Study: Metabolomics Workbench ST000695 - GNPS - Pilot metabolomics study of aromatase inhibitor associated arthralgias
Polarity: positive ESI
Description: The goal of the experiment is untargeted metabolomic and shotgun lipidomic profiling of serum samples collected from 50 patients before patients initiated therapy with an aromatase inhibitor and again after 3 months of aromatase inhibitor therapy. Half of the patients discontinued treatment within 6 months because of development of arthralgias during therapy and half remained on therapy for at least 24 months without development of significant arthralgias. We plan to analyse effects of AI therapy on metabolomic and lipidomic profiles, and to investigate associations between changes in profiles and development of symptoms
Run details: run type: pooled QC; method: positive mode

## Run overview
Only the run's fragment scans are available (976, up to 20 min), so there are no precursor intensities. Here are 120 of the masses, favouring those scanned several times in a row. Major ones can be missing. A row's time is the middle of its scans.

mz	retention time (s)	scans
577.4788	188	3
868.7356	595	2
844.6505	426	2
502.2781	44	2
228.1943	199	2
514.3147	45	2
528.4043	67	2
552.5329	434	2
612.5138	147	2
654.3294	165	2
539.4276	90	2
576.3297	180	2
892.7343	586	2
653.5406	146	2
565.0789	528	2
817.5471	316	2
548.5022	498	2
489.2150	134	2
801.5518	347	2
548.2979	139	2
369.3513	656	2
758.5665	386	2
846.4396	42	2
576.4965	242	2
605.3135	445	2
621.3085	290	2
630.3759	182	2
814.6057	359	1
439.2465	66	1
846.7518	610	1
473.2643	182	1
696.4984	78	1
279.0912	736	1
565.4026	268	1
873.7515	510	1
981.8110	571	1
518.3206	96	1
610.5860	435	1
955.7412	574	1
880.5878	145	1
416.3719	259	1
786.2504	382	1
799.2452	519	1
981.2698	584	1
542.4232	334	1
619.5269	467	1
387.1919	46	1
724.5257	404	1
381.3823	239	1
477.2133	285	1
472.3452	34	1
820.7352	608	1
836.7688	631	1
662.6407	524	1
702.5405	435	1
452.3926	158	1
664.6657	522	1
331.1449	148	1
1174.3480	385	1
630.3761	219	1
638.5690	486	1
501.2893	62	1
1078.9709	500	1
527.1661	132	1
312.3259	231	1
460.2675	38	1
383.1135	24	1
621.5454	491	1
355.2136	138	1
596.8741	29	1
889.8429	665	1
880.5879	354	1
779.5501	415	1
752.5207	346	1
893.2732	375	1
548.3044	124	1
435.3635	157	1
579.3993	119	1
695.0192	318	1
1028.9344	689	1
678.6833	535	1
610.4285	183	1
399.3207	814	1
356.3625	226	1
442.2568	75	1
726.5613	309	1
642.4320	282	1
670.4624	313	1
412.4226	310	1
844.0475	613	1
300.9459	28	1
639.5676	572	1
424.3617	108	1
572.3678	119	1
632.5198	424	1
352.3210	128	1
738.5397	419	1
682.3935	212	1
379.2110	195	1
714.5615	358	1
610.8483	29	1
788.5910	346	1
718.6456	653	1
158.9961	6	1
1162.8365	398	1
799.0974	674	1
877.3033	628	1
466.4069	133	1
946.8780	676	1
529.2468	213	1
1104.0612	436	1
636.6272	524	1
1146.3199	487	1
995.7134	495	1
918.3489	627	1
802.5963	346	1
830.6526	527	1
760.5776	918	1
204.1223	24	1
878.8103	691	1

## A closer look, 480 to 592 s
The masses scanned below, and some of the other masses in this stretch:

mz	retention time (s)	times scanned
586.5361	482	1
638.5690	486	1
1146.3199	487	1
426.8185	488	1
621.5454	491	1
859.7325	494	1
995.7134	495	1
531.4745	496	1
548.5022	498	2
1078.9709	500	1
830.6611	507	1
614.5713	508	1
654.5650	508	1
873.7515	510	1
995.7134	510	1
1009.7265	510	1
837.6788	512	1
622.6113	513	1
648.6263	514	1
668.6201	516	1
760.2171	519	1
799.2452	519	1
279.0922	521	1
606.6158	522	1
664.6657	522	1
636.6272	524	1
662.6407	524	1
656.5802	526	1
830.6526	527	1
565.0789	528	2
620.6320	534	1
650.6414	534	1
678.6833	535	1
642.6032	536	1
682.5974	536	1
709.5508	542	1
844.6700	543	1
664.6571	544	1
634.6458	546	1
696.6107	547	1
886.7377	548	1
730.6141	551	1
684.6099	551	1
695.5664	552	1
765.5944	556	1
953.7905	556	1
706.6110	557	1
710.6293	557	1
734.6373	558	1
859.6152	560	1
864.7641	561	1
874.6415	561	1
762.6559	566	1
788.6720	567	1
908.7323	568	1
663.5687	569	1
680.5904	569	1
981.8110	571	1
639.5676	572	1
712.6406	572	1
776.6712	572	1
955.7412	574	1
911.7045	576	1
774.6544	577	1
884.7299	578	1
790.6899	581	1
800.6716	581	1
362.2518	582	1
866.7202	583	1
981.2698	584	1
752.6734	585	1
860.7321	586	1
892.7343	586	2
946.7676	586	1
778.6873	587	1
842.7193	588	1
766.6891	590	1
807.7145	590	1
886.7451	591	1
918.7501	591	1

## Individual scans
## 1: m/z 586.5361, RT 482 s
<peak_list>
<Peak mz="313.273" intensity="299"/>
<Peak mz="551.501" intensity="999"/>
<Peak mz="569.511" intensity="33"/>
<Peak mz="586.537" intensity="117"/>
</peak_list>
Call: diacylglycerol; DG 16:0_16:0; C35H68O5; [M+NH4]+.
Assigned peaks: m/z 586.537 precursor; m/z 313.273 C19H37O3+

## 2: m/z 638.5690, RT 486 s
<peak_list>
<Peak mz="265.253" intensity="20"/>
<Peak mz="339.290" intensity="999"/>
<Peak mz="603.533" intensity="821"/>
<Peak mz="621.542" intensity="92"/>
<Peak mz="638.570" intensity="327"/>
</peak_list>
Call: Likely formula C39H72O5 ([M+NH4]+, ion C39H76NO5+). Estimated probability 1.00. Likely class: Glycerolipids.
Assigned peaks: m/z 638.570 precursor; m/z 603.533 C39H71O4+; m/z 339.290 C21H39O3+

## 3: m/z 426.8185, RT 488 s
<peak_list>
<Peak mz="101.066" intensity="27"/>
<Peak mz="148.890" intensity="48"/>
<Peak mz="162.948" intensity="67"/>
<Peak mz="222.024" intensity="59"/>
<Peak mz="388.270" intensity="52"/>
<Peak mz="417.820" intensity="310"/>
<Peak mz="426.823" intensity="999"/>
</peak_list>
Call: Reads as inorganic or metal-containing ion. Estimated probability 0.65.

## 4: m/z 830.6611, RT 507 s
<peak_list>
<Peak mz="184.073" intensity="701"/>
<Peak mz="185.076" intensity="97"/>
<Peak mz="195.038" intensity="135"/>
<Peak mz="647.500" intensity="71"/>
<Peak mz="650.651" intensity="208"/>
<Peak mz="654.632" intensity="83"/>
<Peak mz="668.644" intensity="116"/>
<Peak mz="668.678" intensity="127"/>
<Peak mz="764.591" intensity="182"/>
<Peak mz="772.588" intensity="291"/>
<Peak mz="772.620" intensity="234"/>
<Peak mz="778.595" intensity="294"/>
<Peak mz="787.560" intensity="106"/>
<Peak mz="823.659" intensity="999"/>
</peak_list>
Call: phosphatidylcholine; PC 39:1; C47H92NO8P; [M+H]+.
Assigned peaks: m/z 772.620 C44H87NO7P+; m/z 772.588 C43H83NO8P+; m/z 647.500 C36H72O7P+; m/z 184.073 C5H15NO4P+

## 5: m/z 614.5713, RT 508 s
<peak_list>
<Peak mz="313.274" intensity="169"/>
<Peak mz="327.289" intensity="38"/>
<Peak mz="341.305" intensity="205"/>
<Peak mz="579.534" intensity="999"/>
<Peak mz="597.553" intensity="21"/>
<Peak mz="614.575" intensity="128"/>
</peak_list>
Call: DG 16:0_18:0, C37H72O5, [M+NH4]+; diacylglycerol by its class-specific fragments.
Assigned peaks: m/z 614.575 precursor; m/z 579.534 C37H71O4+; m/z 341.305 C21H41O3+; m/z 313.274 C19H37O3+

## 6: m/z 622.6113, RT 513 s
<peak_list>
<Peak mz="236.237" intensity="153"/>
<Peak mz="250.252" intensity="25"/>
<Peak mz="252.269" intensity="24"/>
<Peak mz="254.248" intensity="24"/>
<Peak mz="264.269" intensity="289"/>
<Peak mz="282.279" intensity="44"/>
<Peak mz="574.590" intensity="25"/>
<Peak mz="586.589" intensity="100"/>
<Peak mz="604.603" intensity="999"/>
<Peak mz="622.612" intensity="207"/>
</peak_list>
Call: Likely formula C40H79NO3 ([M+H]+, ion C40H80NO3+). Estimated probability 0.99. Likely class: Sphingolipids.
Assigned peaks: m/z 622.612 precursor; m/z 604.603 C40H78NO2+; m/z 282.279 C18H36NO+; m/z 264.269 C18H34N+; m/z 236.237 C16H30N+

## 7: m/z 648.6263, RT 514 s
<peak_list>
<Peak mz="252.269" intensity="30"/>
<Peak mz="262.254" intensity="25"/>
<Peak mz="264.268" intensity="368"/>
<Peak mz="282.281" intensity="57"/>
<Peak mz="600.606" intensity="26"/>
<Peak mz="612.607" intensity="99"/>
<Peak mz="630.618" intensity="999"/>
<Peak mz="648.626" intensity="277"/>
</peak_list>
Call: [M+H]+ of Cer 18:1;O2/24:1, C42H81NO3 (rule-based lipid annotation).
Assigned peaks: m/z 648.626 precursor; m/z 630.618 C42H80NO2+; m/z 612.607 C42H78NO+; m/z 282.281 C18H36NO+; m/z 264.268 C18H34N+

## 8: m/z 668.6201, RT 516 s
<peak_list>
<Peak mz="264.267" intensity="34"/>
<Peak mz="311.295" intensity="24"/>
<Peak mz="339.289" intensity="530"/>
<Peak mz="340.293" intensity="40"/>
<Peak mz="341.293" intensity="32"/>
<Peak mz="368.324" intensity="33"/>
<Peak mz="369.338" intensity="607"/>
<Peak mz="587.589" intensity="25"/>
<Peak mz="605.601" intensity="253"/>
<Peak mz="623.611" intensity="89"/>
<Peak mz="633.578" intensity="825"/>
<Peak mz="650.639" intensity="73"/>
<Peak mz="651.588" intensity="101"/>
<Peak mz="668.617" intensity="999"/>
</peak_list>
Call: Lipid: DG 18:1_20:0 (C41H78O5, [M+NH4]+).
Assigned peaks: m/z 668.617 precursor; m/z 369.338 C23H45O3+; m/z 339.289 C21H39O3+

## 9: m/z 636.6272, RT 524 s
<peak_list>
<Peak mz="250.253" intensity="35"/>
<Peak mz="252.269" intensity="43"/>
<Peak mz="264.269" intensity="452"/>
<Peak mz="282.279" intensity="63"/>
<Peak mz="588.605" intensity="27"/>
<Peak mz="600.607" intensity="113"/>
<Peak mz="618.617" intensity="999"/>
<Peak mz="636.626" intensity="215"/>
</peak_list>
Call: [M+H]+ of Cer 18:1;O2/23:0, C41H81NO3 (rule-based lipid annotation).
Assigned peaks: m/z 636.626 precursor; m/z 618.617 C41H80NO2+; m/z 600.607 C41H78NO+; m/z 282.279 C18H36NO+; m/z 264.269 C18H34N+; m/z 252.269 C17H34N+

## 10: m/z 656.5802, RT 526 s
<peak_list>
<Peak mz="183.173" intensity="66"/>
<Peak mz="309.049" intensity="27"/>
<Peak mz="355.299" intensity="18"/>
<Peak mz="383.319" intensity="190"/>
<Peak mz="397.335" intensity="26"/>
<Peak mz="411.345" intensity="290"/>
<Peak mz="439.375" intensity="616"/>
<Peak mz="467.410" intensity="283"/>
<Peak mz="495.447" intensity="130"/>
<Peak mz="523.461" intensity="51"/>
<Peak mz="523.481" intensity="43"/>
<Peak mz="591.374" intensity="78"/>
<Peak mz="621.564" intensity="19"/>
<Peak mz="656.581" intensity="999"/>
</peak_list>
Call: Lipid: TG 36:0 (C39H74O6, [M+NH4]+).
Assigned peaks: m/z 656.581 precursor; m/z 467.410 C29H55O4+; m/z 383.319 C23H43O4+

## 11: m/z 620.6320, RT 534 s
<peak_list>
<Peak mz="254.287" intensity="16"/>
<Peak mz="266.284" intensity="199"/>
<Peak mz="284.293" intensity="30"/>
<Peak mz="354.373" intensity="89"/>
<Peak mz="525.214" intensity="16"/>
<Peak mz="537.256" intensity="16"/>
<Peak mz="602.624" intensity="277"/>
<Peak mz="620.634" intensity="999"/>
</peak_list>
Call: Ion formula C41H82NO2+; adduct and structure open. Estimated probability 1.00. Likely class: Sphingolipids.
Assigned peaks: m/z 620.634 precursor; m/z 602.624 C41H80NO+; m/z 354.373 C23H48NO+; m/z 266.284 C18H36N+

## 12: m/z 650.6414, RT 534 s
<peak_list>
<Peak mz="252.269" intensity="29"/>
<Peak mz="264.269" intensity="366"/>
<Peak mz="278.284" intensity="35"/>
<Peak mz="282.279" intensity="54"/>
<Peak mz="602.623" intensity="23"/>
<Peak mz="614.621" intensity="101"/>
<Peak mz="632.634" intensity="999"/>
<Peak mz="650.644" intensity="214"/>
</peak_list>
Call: Fragments are those of a ceramide. Mass fits Cer 18:1;O2/24:0, C42H83NO3, as [M+H]+.
Assigned peaks: m/z 650.644 precursor; m/z 632.634 C42H82NO2+; m/z 282.279 C18H36NO+; m/z 264.269 C18H34N+

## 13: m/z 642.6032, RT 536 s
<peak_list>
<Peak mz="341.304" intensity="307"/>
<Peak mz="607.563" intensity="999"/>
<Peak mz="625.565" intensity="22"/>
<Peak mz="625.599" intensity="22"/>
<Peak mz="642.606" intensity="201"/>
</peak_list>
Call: DG 18:0_18:0, C39H76O5, [M+NH4]+; diacylglycerol by its class-specific fragments.
Assigned peaks: m/z 642.606 precursor; m/z 341.304 C21H41O3+

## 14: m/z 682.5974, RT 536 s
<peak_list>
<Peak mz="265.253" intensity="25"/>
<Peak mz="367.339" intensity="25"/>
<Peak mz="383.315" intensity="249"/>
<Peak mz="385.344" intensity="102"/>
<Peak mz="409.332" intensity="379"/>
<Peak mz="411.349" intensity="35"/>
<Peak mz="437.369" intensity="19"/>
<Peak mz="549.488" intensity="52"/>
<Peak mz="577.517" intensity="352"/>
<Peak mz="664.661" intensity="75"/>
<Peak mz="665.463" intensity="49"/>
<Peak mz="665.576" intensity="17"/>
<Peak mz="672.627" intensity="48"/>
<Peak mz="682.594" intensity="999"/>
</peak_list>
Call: [M+NH4]+ of TG 38:1, C41H76O6 (rule-based lipid annotation).
Assigned peaks: m/z 682.594 precursor; m/z 665.576 C41H77O6+; m/z 549.488 C35H65O4+; m/z 411.349 C25H47O4+; m/z 409.332 C25H45O4+; m/z 383.315 C23H43O4+; m/z 265.253 C18H33O+

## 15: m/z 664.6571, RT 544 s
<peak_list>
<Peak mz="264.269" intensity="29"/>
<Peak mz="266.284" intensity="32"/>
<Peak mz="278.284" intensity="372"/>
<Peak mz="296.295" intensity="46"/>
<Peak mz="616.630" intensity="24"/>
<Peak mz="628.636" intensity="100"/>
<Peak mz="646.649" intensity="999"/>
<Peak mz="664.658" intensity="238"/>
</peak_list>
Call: Likely formula C43H85NO3 ([M+H]+, ion C43H86NO3+). Estimated probability 0.99. Likely class: Sphingolipids.
Assigned peaks: m/z 664.658 precursor; m/z 646.649 C43H84NO2+; m/z 296.295 C19H38NO+; m/z 278.284 C19H36N+

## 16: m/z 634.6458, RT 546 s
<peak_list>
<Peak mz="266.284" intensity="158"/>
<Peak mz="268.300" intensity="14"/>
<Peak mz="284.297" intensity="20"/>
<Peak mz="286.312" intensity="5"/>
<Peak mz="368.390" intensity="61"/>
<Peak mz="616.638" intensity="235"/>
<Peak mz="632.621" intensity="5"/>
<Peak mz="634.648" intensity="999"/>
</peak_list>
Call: Ion formula C42H84NO2+; adduct and structure open. Estimated probability 1.00.
Assigned peaks: m/z 634.648 precursor; m/z 616.638 C42H82NO+; m/z 368.390 C24H50NO+; m/z 284.297 C18H38NO+; m/z 268.300 C18H38N+; m/z 266.284 C18H36N+

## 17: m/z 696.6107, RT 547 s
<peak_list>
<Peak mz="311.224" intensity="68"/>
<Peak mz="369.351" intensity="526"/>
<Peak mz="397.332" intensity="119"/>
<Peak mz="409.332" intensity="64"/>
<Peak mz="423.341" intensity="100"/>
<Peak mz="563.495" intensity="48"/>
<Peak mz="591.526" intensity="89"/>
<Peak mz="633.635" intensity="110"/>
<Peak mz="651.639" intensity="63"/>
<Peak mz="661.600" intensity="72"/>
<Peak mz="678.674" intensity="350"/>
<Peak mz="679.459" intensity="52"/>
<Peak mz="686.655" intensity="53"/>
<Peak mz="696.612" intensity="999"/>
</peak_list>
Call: Tentative composition C42H82NO6+.
Assigned peaks: m/z 696.612 precursor; m/z 661.600 C42H79NO4+•; m/z 591.526 C37H69NO4+•; m/z 409.332 C25H45O4+; m/z 397.332 C24H45O4+; m/z 369.351 C27H45+; m/z 311.224 C18H31O4+

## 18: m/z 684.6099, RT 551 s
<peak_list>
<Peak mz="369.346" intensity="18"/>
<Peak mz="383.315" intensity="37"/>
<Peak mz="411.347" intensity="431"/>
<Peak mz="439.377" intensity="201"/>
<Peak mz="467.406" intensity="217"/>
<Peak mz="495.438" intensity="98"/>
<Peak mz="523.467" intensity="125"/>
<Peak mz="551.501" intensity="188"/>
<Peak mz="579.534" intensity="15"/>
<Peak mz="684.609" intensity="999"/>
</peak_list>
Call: triacylglycerol; TG 38:0; C41H78O6; [M+NH4]+.
Assigned peaks: m/z 684.609 precursor; m/z 411.347 C25H47O4+; m/z 383.315 C23H43O4+

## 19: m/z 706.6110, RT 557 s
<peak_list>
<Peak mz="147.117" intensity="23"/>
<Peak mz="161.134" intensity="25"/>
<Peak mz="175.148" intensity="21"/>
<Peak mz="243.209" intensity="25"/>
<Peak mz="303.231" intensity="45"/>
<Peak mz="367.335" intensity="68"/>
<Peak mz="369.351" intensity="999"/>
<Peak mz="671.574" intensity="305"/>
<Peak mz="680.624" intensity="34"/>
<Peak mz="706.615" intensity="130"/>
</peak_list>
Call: [M+NH4]+ of CE 20:4;O, C47H76O3. Estimated probability 0.99.
Assigned peaks: m/z 706.615 precursor; m/z 369.351 C27H45+; m/z 367.335 C27H43+; m/z 303.231 C20H31O2+

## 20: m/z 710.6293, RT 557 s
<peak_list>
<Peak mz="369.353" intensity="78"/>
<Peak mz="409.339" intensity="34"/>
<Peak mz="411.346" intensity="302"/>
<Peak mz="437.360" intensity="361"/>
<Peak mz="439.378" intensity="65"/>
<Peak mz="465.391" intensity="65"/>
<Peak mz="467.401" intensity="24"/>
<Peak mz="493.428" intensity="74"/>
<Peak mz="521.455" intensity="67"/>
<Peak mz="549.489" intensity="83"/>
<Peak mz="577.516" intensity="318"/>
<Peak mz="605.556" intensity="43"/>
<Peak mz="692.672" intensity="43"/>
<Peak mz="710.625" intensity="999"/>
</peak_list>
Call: [M+NH4]+ of TG 40:1, C43H80O6 (rule-based lipid annotation). Sum composition; the individual chains are not resolved.
Assigned peaks: m/z 710.625 precursor; m/z 549.489 C35H65O4+; m/z 521.455 C33H61O4+; m/z 493.428 C31H57O4+; m/z 439.378 C27H51O4+; m/z 369.353 C27H45+

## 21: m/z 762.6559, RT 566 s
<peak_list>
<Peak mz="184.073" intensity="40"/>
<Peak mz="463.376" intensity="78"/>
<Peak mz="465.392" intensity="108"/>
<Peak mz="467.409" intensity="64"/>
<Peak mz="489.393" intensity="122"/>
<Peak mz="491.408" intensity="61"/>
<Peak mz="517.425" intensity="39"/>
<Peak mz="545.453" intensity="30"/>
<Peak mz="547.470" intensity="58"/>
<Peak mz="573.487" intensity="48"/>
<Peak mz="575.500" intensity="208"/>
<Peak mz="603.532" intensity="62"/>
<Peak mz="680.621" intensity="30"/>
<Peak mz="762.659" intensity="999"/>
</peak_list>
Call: Lipid: TG 44:3 (C47H84O6, [M+NH4]+). Only the total of carbons and double bonds is known.
Assigned peaks: m/z 762.659 precursor; m/z 680.621 C42H82NO5+; m/z 573.487 C37H65O4+; m/z 517.425 C33H57O4+; m/z 491.408 C31H55O4+; m/z 489.393 C31H53O4+; m/z 467.409 C29H55O4+

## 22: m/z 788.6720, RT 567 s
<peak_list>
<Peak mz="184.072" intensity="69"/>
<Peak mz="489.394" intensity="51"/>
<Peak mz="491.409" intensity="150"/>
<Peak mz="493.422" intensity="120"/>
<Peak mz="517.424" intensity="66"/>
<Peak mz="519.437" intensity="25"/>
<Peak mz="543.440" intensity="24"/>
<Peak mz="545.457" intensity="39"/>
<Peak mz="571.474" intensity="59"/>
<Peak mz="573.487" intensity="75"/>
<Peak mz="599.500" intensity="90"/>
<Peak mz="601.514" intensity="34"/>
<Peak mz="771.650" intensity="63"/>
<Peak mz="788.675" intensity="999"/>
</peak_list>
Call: triacylglycerol; TG 46:4; C49H86O6; [M+NH4]+.
Assigned peaks: m/z 788.675 precursor; m/z 771.650 C49H87O6+; m/z 573.487 C37H65O4+; m/z 571.474 C37H63O4+; m/z 545.457 C35H61O4+; m/z 543.440 C35H59O4+; m/z 517.424 C33H57O4+; m/z 491.409 C31H55O4+; m/z 489.394 C31H53O4+

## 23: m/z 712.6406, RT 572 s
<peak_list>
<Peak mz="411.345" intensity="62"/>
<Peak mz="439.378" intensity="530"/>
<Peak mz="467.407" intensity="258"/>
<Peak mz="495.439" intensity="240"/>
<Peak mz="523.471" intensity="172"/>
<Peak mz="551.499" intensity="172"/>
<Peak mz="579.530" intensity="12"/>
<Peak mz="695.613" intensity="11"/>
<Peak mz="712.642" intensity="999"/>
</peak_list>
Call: triacylglycerol; TG 40:0; C43H82O6; [M+NH4]+.
Assigned peaks: m/z 712.642 precursor; m/z 523.471 C33H63O4+; m/z 495.439 C31H59O4+; m/z 439.378 C27H51O4+

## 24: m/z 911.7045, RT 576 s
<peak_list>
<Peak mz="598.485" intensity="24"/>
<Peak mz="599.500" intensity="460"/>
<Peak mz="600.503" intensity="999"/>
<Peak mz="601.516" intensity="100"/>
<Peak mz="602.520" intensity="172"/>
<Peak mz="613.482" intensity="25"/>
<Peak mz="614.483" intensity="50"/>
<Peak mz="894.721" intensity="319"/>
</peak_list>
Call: Tentative composition C55H100KO7+.
Assigned peaks: m/z 602.520 C41H71K+•; m/z 600.503 C41H69K+•

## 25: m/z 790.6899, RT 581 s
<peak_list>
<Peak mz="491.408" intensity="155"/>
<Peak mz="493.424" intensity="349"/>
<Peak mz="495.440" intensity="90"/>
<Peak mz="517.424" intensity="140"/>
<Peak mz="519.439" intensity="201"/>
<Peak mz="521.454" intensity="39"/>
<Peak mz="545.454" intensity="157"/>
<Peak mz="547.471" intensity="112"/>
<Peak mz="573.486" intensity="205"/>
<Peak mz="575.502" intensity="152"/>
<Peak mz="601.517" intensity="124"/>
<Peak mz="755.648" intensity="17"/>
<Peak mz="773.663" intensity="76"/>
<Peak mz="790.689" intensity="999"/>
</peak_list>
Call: Lipid: TG 46:3 (C49H88O6, [M+NH4]+). Only the total of carbons and double bonds is known.
Assigned peaks: m/z 790.689 precursor; m/z 601.517 C39H69O4+; m/z 575.502 C37H67O4+; m/z 573.486 C37H65O4+; m/z 547.471 C35H63O4+; m/z 519.439 C33H59O4+; m/z 517.424 C33H57O4+; m/z 495.440 C31H59O4+; m/z 493.424 C31H57O4+; m/z 491.408 C31H55O4+

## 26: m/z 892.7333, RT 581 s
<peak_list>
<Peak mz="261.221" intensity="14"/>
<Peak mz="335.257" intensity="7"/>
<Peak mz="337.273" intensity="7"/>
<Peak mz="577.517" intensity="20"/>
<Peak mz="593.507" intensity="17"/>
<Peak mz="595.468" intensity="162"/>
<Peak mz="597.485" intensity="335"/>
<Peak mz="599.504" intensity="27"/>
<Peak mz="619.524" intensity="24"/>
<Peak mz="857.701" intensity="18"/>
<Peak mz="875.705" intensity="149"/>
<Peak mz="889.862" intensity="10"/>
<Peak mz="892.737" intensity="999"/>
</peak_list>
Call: Ion formula C57H98NO6+; adduct and structure open. This scan alone may not settle the call.

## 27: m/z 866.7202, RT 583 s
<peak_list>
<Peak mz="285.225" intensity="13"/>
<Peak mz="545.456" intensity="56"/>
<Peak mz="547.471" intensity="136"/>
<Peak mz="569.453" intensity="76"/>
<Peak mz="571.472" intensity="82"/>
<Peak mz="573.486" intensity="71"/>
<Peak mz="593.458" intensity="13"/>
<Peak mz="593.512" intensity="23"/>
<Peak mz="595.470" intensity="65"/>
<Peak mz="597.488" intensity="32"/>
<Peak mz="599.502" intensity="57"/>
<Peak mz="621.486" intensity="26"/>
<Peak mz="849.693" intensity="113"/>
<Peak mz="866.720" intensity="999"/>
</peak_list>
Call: triacylglycerol; TG 52:7; C55H92O6; [M+NH4]+.
Assigned peaks: m/z 866.720 precursor; m/z 621.486 C41H65O4+; m/z 599.502 C39H67O4+; m/z 597.488 C39H65O4+; m/z 593.458 C39H61O4+; m/z 571.472 C37H63O4+; m/z 547.471 C35H63O4+; m/z 545.456 C35H61O4+

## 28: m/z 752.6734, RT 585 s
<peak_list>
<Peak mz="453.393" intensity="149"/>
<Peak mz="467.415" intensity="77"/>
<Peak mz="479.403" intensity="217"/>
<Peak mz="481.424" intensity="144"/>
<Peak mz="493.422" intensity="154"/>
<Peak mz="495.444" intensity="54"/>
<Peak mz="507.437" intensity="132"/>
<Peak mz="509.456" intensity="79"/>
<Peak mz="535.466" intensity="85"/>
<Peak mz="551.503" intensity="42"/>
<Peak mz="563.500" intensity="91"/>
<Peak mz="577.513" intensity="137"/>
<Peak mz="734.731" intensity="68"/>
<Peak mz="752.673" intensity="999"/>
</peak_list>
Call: Level 3: TG 43:1 | C46H86O6 | [M+NH4]+. Sum composition; the individual chains are not resolved.
Assigned peaks: m/z 752.673 precursor; m/z 551.503 C35H67O4+; m/z 509.456 C32H61O4+; m/z 495.444 C31H59O4+; m/z 481.424 C30H57O4+; m/z 453.393 C28H53O4+

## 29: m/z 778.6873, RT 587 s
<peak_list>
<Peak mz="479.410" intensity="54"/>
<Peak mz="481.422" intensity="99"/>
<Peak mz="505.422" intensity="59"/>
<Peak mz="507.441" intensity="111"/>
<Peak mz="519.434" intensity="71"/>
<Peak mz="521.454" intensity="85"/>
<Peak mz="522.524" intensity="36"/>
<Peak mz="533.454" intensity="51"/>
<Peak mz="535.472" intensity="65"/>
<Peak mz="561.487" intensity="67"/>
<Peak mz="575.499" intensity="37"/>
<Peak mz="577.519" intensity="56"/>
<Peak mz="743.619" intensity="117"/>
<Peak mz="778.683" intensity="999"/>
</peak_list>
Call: Formula only (level 4): ion C48H92NO6+; adduct uncertain.
Assigned peaks: m/z 577.519 C37H69O4+; m/z 561.487 C36H65O4+; m/z 535.472 C34H63O4+; m/z 522.524 C34H68NO2+; m/z 507.441 C32H59O4+; m/z 479.410 C30H55O4+

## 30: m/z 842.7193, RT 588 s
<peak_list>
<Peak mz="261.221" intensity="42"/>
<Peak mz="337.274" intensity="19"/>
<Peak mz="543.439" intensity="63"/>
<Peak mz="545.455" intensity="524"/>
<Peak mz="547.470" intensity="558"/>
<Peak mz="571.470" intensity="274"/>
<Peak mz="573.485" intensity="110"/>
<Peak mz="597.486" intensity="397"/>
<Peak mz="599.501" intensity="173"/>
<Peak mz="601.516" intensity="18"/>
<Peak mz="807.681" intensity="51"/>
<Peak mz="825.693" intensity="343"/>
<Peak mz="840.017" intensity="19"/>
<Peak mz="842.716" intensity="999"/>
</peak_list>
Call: Level 3: TG 50:5 | C53H92O6 | [M+NH4]+.
Assigned peaks: m/z 842.716 precursor; m/z 571.470 C37H63O4+; m/z 547.470 C35H63O4+; m/z 545.455 C35H61O4+; m/z 261.221 C18H29O+

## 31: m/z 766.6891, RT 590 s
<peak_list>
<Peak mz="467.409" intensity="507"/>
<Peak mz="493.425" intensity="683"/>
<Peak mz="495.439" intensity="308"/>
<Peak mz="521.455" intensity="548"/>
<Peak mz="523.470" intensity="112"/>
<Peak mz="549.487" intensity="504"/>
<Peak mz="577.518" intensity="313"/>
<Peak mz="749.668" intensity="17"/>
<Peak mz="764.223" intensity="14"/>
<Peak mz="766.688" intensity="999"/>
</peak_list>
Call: triacylglycerol; TG 44:1; C47H88O6; [M+NH4]+.
Assigned peaks: m/z 766.688 precursor; m/z 577.518 C37H69O4+; m/z 549.487 C35H65O4+; m/z 521.455 C33H61O4+; m/z 495.439 C31H59O4+; m/z 493.425 C31H57O4+; m/z 467.409 C29H55O4+

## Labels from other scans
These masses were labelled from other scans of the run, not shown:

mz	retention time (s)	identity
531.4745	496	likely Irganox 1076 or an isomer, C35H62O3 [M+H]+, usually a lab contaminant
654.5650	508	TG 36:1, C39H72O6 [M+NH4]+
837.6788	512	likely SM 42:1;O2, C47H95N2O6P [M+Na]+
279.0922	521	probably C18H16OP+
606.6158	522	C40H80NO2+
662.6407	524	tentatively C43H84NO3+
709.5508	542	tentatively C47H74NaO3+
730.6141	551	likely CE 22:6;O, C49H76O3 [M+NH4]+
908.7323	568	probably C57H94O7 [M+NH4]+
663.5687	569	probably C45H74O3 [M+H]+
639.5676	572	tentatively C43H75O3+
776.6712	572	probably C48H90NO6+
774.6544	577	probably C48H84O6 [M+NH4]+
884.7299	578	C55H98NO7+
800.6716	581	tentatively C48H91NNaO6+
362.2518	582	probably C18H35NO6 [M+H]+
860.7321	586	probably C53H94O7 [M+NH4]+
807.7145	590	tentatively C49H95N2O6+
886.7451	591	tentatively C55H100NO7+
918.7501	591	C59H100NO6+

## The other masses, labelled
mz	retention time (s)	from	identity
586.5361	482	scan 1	DG 16:0_16:0, C35H68O5 [M+NH4]+
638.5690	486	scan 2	probably C39H72O5 [M+NH4]+
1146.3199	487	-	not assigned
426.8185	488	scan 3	probably an inorganic or metal-containing ion
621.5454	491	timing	probably [M+H]+ of the molecule that gives 638.5690 (C39H72O5)
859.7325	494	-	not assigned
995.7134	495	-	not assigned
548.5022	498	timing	probably [M+NH4]+ of the molecule that gives 531.4745 (likely Irganox 1076 or an isomer), usually a lab contaminant
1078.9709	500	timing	probably [2M+NH4]+ of the molecule that gives 531.4745 (likely Irganox 1076 or an isomer), usually a lab contaminant
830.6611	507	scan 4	PC 39:1, C47H92NO8P [M+H]+
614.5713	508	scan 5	DG 16:0_18:0, C37H72O5 [M+NH4]+
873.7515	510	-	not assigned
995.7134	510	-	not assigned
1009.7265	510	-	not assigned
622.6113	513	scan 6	probably C40H79NO3 [M+H]+
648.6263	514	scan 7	Cer 18:1;O2/24:1, C42H81NO3 [M+H]+
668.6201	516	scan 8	DG 18:1_20:0, C41H78O5 [M+NH4]+
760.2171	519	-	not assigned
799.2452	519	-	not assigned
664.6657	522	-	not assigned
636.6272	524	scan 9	Cer 18:1;O2/23:0, C41H81NO3 [M+H]+
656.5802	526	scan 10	TG 36:0, C39H74O6 [M+NH4]+
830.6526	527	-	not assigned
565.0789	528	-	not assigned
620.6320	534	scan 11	C41H82NO2+
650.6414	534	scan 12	Cer 18:1;O2/24:0, C42H83NO3 [M+H]+
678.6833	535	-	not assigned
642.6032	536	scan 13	DG 18:0_18:0, C39H76O5 [M+NH4]+
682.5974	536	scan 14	TG 38:1, C41H76O6 [M+NH4]+
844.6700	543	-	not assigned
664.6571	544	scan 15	probably C43H85NO3 [M+H]+
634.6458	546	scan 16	C42H84NO2+
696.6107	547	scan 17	tentatively C42H82NO6+
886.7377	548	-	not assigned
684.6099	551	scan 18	TG 38:0, C41H78O6 [M+NH4]+
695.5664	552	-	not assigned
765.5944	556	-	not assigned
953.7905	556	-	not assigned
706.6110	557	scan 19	CE 20:4;O, C47H76O3 [M+NH4]+
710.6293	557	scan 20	TG 40:1, C43H80O6 [M+NH4]+
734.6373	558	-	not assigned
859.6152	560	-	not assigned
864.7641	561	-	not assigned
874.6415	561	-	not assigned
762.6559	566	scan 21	TG 44:3, C47H84O6 [M+NH4]+
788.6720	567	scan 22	TG 46:4, C49H86O6 [M+NH4]+
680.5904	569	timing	probably [M+NH4]+ of the molecule that gives 663.5687 (C45H74O3)
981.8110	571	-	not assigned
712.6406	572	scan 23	TG 40:0, C43H82O6 [M+NH4]+
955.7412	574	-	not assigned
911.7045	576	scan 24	tentatively C55H100KO7+
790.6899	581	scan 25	TG 46:3, C49H88O6 [M+NH4]+
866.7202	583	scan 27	TG 52:7, C55H92O6 [M+NH4]+
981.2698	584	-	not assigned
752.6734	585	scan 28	TG 43:1, C46H86O6 [M+NH4]+
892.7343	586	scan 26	probably C57H98NO6+
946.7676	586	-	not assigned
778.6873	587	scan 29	C48H92NO6+
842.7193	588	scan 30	TG 50:5, C53H92O6 [M+NH4]+
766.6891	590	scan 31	TG 44:1, C47H88O6 [M+NH4]+

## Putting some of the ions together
- At 486 s, 2 masses probably come from one molecule, C39H72O5: 638.5690 [M+NH4]+ and 621.5454 [M+H]+.
- At 496 s, 3 masses probably come from one molecule, likely Irganox 1076 or an isomer (C35H62O3), usually a lab contaminant: 531.4745 [M+H]+, 548.5022 [M+NH4]+ and 1078.9709 [2M+NH4]+.
- At 569 s, 2 masses probably come from one molecule, C45H74O3: 663.5687 [M+H]+ and 680.5904 [M+NH4]+.